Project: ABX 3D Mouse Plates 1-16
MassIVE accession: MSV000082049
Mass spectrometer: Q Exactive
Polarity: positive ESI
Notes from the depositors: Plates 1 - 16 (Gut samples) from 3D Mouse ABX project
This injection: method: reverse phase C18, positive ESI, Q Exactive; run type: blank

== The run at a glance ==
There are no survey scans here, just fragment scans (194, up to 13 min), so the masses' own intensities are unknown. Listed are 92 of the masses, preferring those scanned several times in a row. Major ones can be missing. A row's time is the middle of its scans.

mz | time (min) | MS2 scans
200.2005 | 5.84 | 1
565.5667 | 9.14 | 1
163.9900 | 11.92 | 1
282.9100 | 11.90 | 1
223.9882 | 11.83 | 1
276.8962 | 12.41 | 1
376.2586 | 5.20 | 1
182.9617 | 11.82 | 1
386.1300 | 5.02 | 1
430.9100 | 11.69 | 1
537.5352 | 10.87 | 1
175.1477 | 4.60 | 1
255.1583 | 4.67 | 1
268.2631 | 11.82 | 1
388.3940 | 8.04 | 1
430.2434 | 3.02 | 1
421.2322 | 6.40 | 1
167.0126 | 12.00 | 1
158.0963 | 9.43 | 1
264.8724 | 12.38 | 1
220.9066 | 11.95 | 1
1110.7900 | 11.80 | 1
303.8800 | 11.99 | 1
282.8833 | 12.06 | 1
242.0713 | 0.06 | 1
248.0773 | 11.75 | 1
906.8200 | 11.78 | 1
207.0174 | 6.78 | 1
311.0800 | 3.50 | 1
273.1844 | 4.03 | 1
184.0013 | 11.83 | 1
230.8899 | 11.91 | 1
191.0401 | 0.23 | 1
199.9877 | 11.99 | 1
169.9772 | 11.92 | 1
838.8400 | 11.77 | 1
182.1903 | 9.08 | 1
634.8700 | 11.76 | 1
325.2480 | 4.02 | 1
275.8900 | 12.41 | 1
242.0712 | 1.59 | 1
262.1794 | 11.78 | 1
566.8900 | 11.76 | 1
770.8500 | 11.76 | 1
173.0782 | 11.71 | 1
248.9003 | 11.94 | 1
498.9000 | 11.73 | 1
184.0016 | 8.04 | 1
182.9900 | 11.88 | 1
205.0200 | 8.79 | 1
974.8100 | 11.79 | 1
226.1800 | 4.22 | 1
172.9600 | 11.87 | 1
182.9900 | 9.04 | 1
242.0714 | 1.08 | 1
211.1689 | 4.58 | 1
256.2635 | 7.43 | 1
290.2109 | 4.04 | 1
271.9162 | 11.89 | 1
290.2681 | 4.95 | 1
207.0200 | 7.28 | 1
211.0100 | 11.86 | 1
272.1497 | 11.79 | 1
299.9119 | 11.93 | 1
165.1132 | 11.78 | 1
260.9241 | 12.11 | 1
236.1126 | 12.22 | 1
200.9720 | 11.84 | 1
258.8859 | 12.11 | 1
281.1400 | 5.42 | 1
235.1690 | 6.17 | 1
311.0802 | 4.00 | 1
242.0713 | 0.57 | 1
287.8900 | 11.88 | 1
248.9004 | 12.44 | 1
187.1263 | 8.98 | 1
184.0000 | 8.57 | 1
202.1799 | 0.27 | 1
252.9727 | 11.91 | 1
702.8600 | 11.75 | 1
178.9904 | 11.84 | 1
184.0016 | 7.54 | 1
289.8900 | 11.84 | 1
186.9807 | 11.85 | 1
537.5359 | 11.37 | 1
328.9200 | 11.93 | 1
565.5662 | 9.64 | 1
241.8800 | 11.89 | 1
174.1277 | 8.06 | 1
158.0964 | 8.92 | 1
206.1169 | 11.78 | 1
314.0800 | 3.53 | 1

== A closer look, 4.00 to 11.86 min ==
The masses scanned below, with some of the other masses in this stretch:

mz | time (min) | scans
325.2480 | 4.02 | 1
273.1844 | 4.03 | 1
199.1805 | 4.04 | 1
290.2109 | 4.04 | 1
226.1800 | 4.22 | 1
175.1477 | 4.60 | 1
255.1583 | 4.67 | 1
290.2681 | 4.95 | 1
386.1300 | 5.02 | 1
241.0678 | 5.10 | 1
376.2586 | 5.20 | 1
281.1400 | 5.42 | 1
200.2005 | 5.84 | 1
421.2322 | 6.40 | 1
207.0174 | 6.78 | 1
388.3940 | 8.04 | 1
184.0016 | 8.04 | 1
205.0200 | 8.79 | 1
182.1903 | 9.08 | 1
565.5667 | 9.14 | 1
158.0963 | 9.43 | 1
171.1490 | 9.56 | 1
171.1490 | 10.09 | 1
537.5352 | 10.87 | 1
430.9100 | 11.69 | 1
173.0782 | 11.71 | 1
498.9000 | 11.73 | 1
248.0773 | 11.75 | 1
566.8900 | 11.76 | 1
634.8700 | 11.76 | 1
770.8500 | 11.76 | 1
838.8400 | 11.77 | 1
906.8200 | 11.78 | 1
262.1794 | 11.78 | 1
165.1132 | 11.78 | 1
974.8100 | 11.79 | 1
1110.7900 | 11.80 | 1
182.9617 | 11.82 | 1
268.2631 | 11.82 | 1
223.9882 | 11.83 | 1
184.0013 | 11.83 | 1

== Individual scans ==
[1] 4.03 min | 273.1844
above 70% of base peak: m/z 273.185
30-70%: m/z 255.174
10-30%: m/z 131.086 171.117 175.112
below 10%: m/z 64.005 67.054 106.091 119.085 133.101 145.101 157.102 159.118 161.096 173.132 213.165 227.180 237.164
The ion is C18H25O2+. (p = 0.99).
Peaks: m/z 273.185 C18H25O2+ precursor | m/z 255.174 C18H23O+ | m/z 237.164 C18H21+ | m/z 227.180 C17H23+ | m/z 213.165 C16H21+ | m/z 175.112 C12H15O+ | m/z 173.132 C13H17+ | m/z 171.117 C13H15+ | m/z 161.096 C11H13O+ | m/z 159.118 C12H15+ | m/z 157.102 C12H13+ | m/z 145.101 C11H13+ | m/z 133.101 C10H13+ | m/z 131.086 C10H11+ | m/z 67.054 C5H7+

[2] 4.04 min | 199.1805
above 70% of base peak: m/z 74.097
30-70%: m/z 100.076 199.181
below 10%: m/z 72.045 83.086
C11H23N2O+; most likely C11H22N2O as [M+H]+. No structure assigned. (p = 0.96). Class: Organic carbonic acids and derivatives.
Peaks: m/z 199.181 C11H23N2O+ precursor | m/z 100.076 C5H10NO+ | m/z 83.086 C6H11+ | m/z 74.097 C4H12N+ | m/z 72.045 C3H6NO+
Possible structures for C11H22N2O [M+H]+ (probability): 3-cyclohexyl-1,1-diethylurea, CCN(CC)C(=O)NC1CCCCC1 0.20 | other 0.80

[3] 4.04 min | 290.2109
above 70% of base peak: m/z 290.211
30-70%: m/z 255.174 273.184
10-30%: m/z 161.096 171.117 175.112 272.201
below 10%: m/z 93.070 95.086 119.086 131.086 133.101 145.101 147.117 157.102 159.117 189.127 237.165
The ion is C18H28NO2+. (p = 1.00).
Peaks: m/z 290.211 C18H28NO2+ precursor | m/z 273.184 C18H25O2+ | m/z 272.201 C18H26NO+ | m/z 255.174 C18H23O+ | m/z 237.165 C18H21+ | m/z 189.127 C13H17O+ | m/z 175.112 C12H15O+ | m/z 171.117 C13H15+ | m/z 161.096 C11H13O+ | m/z 159.117 C12H15+ | m/z 157.102 C12H13+ | m/z 147.117 C11H15+ | m/z 145.101 C11H13+ | m/z 133.101 C10H13+ | m/z 131.086 C10H11+ | m/z 119.086 C9H11+ | m/z 95.086 C7H11+ | m/z 93.070 C7H9+

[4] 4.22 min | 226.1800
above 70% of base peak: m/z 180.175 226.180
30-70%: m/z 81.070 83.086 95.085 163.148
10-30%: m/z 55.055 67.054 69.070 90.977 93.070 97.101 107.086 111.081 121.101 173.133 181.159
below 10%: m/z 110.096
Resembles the [M+H-H2O]+ spectrum of FA 13:1;O2 (m/z 227.1642); the precursor differs by +HN -O. (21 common, 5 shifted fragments) That gives C13H24NO2+. Most simply O replaced by NH (such as acid to amide), position undetermined. The link is tentative.
Peaks: m/z 226.180 C13H24NO2+ precursor | m/z 181.159 C12H21O+ | m/z 180.175 C12H22N+ | m/z 163.148 C12H19+ | m/z 121.101 C9H13+ | m/z 111.081 C7H11O+ | m/z 110.096 C7H12N+ | m/z 107.086 C8H11+ | m/z 97.101 C7H13+ | m/z 95.085 C7H11+ | m/z 93.070 C7H9+ | m/z 83.086 C6H11+ | m/z 81.070 C6H9+ | m/z 69.070 C5H9+ | m/z 67.054 C5H7+ | m/z 55.055 C4H7+

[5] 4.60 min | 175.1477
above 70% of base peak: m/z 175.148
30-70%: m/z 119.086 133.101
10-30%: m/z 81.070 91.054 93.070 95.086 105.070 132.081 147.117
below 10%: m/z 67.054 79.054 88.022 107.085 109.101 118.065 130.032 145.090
The ion is C13H19+. May be an in-source fragment. (p = 1.00).
Peaks: m/z 175.148 C13H19+ precursor | m/z 147.117 C11H15+ | m/z 133.101 C10H13+ | m/z 119.086 C9H11+ | m/z 109.101 C8H13+ | m/z 107.085 C8H11+ | m/z 105.070 C8H9+ | m/z 95.086 C7H11+ | m/z 93.070 C7H9+ | m/z 91.054 C7H7+ | m/z 81.070 C6H9+ | m/z 79.054 C6H7+ | m/z 67.054 C5H7+

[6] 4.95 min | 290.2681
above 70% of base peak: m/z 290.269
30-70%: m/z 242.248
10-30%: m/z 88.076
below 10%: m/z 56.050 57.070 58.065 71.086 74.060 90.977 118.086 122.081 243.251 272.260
C16H36NO3+; most likely C16H35NO3 as [M+H]+. No structure assigned. (p = 0.90).
Peaks: m/z 290.269 C16H36NO3+ precursor | m/z 242.248 C15H32NO+ | m/z 122.081 C4H12NO3+ | m/z 118.086 C5H12NO2+ | m/z 88.076 C4H10NO+ | m/z 74.060 C3H8NO+ | m/z 58.065 C3H8N+ | m/z 57.070 C4H9+ | m/z 56.050 C3H6N+
Possible structures for C16H35NO3 [M+H]+ (probability): N,N-bis(2-hydroxyethyl)dodecan-1-amine oxide, CCCCCCCCCCCC[N+]([O-])(CCO)CCO 0.49 | other 0.51

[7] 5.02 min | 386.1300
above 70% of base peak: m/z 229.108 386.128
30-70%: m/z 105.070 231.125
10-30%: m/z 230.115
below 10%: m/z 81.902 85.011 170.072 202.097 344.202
C18H20N5O3S+; most likely C18H19N5O3S as [M+H]+. No structure assigned. (p = 0.92).
Peaks: m/z 386.128 C18H20N5O3S+ precursor | m/z 231.125 C12H15N4O+ | m/z 229.108 C12H13N4O+ | m/z 202.097 C11H12N3O+ | m/z 170.072 C10H8N3+ | m/z 105.070 C8H9+ | m/z 85.011 C4H5S+

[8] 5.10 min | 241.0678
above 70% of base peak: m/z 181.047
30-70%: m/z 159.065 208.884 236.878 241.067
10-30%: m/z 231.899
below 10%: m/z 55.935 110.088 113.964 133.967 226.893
[M+Na]+ of C9H14O6: triacetin, CC(=O)OCC(COC(C)=O)OC(C)=O, or an isomer much like it. (p = 0.95). Class: Glycerolipids.
Peaks: m/z 241.067 C9H14NaO6+ precursor | m/z 181.047 C7H10NaO4+ | m/z 159.065 C7H11O4+
Possible structures for C9H14O6 [M+Na]+ (probability): triacetin, CC(=O)OCC(COC(C)=O)OC(C)=O 0.47 | other 0.53

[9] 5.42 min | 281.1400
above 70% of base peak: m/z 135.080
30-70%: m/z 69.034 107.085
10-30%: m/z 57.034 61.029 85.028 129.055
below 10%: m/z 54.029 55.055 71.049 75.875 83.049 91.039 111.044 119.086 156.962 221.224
The ion is C15H21O5+. (p = 1.00).
Peaks: m/z 135.080 C9H11O+ | m/z 129.055 C6H9O3+ | m/z 119.086 C9H11+ | m/z 111.044 C6H7O2+ | m/z 107.085 C8H11+ | m/z 91.039 C3H7O3+ | m/z 85.028 C4H5O2+ | m/z 83.049 C5H7O+ | m/z 71.049 C4H7O+ | m/z 69.034 C4H5O+ | m/z 61.029 C2H5O2+ | m/z 57.034 C3H5O+ | m/z 55.055 C4H7+
Possible structures for C15H22O6 [M+H-H2O]+ (probability): Cc1ccc(C2OC(CO)C(O)C(C(O)CO)O2)cc1C 0.18 | Cc1ccc(C2OCC(O)C(C(O)C(O)CO)O2)cc1C 0.08 | other 0.74

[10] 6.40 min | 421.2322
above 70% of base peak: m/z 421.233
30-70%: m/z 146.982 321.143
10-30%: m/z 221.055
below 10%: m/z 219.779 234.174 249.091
C18H39NaO7P+; most likely C18H39O7P as [M+Na]+. No structure assigned. (p = 0.97).
Peaks: m/z 421.233 C18H39NaO7P+ precursor | m/z 321.143 C12H27NaO6P+ | m/z 221.055 C6H15NaO5P+ | m/z 146.982 C2H5NaO4P+
Possible structures for C18H39O7P [M+Na]+ (probability): Tri(butoxyethyl)phosphate, CCCCOCCOP(=O)(OCCOCCCC)OCCOCCCC 0.17 | other 0.83

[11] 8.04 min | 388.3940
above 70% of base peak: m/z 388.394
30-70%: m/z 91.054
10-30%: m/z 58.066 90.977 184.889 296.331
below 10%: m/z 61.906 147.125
[M]+ of C27H50N: N-Benzyldimethylstearyl ammonium, CCCCCCCCCCCCCCCCCC[N+](C)(C)Cc1ccccc1, or an isomer much like it. (p = 0.94). Class: Benzene and substituted derivatives.
Peaks: m/z 388.394 C27H50N+ precursor | m/z 296.331 C20H42N+ | m/z 91.054 C7H7+ | m/z 58.066 C3H8N+

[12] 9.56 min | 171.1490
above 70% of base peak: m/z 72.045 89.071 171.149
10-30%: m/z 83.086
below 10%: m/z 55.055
C9H19N2O+; most likely C9H18N2O as [M+H]+. No structure assigned. (p = 0.90).
Peaks: m/z 171.149 C9H19N2O+ precursor | m/z 89.071 C3H9N2O+ | m/z 83.086 C6H11+ | m/z 72.045 C3H6NO+ | m/z 55.055 C4H7+
Possible structures for C9H18N2O [M+H]+ (probability): 3-Cyclohexyl-1,1-dimethylurea, CN(C)C(=O)NC1CCCCC1 0.28 | other 0.72

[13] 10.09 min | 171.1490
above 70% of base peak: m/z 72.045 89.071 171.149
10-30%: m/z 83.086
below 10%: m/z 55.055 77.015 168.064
C9H19N2O+; most likely C9H18N2O as [M+H]+. No structure assigned. (p = 0.90).
Peaks: m/z 171.149 C9H19N2O+ precursor | m/z 89.071 C3H9N2O+ | m/z 83.086 C6H11+ | m/z 72.045 C3H6NO+ | m/z 55.055 C4H7+
Possible structures for C9H18N2O [M+H]+ (probability): 3-Cyclohexyl-1,1-dimethylurea, CN(C)C(=O)NC1CCCCC1 0.28 | other 0.72

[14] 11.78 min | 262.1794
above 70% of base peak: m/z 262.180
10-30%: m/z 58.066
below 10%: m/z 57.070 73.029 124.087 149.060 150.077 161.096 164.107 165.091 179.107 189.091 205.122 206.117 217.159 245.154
The ion is C16H24NO2+. (p = 1.00).
Peaks: m/z 262.180 C16H24NO2+ precursor | m/z 245.154 C16H21O2+ | m/z 206.117 C12H16NO2+ | m/z 205.122 C13H17O2+ | m/z 189.091 C12H13O2+ | m/z 179.107 C11H15O2+ | m/z 164.107 C10H14NO+ | m/z 149.060 C9H9O2+ | m/z 73.029 C3H5O2+ | m/z 58.066 C3H8N+ | m/z 57.070 C4H9+

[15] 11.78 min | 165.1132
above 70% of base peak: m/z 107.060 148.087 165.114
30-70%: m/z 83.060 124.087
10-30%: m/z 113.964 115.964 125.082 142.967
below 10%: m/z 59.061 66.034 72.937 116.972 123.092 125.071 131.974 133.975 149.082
The ion is C8H13N4+. (p = 1.00).
Peaks: m/z 165.114 C8H13N4+ precursor | m/z 149.082 C7H9N4+ | m/z 148.087 C8H10N3+ | m/z 125.082 C5H9N4+ | m/z 124.087 C6H10N3+ | m/z 123.092 C7H11N2+ | m/z 107.060 C6H7N2+ | m/z 83.060 C4H7N2+ | m/z 66.034 C4H4N+

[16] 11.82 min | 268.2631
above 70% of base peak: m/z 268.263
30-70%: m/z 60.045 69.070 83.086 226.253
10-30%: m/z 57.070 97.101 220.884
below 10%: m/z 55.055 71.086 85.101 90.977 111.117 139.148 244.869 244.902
C17H34NO+; most likely C17H33NO as [M+H]+. No structure assigned. (p = 0.77).
Peaks: m/z 268.263 C17H34NO+ precursor | m/z 226.253 C15H32N+ | m/z 139.148 C10H19+ | m/z 111.117 C8H15+ | m/z 97.101 C7H13+ | m/z 85.101 C6H13+ | m/z 83.086 C6H11+ | m/z 71.086 C5H11+ | m/z 69.070 C5H9+ | m/z 60.045 C2H6NO+ | m/z 57.070 C4H9+ | m/z 55.055 C4H7+
Possible structures for C17H33NO [M+H]+ (probability): N-[(E)-pentadec-2-enyl]acetamide, CCCCCCCCCCCCC=CCNC(C)=O 0.26 | other 0.74

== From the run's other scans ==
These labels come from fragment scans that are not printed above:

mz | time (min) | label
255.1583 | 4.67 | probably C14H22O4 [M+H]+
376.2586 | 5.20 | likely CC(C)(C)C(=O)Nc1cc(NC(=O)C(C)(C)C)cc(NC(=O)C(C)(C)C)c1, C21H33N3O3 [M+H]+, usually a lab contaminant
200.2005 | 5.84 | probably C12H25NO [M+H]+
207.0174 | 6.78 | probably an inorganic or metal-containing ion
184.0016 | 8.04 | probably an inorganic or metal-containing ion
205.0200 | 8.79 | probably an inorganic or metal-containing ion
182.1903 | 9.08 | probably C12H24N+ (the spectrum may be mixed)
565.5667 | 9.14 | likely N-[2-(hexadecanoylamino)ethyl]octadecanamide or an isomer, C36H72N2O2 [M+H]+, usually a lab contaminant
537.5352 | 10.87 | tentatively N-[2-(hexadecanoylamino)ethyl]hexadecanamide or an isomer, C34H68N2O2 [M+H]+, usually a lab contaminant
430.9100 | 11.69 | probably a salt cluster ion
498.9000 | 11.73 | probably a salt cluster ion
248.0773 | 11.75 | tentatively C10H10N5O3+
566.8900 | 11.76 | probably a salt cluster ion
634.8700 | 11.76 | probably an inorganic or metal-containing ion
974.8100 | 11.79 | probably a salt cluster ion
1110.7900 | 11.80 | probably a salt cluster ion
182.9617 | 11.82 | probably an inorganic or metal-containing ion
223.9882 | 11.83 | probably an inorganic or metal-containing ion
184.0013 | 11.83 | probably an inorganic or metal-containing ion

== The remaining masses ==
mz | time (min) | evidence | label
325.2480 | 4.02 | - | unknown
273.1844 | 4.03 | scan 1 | C18H25O2+
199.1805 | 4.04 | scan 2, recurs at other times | probably C11H22N2O [M+H]+ (perhaps background, or a peak's tail)
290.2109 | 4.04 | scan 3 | C18H28NO2+
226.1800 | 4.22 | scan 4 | C13H24NO2+
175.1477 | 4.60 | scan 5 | C13H19+
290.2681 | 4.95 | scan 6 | probably C16H35NO3 [M+H]+
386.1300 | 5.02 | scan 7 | probably C18H19N5O3S [M+H]+
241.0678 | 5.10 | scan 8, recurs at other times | triacetin or an isomer, C9H14O6 [M+Na]+ (perhaps background, or a peak's tail)
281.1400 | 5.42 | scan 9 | C15H21O5+
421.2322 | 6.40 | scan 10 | probably C18H39O7P [M+Na]+
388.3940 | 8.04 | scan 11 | N-Benzyldimethylstearyl ammonium or an isomer, C27H50N [M]+, usually a lab contaminant
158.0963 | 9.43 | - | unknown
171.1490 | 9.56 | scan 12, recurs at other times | probably C9H18N2O [M+H]+ (perhaps background, or a peak's tail)
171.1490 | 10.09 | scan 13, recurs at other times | probably C9H18N2O [M+H]+ (perhaps background, or a peak's tail)
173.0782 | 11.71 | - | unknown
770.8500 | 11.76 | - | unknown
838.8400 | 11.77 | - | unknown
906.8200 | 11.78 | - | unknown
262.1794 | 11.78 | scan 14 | C16H24NO2+
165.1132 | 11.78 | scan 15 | C8H13N4+
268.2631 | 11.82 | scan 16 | probably C17H33NO [M+H]+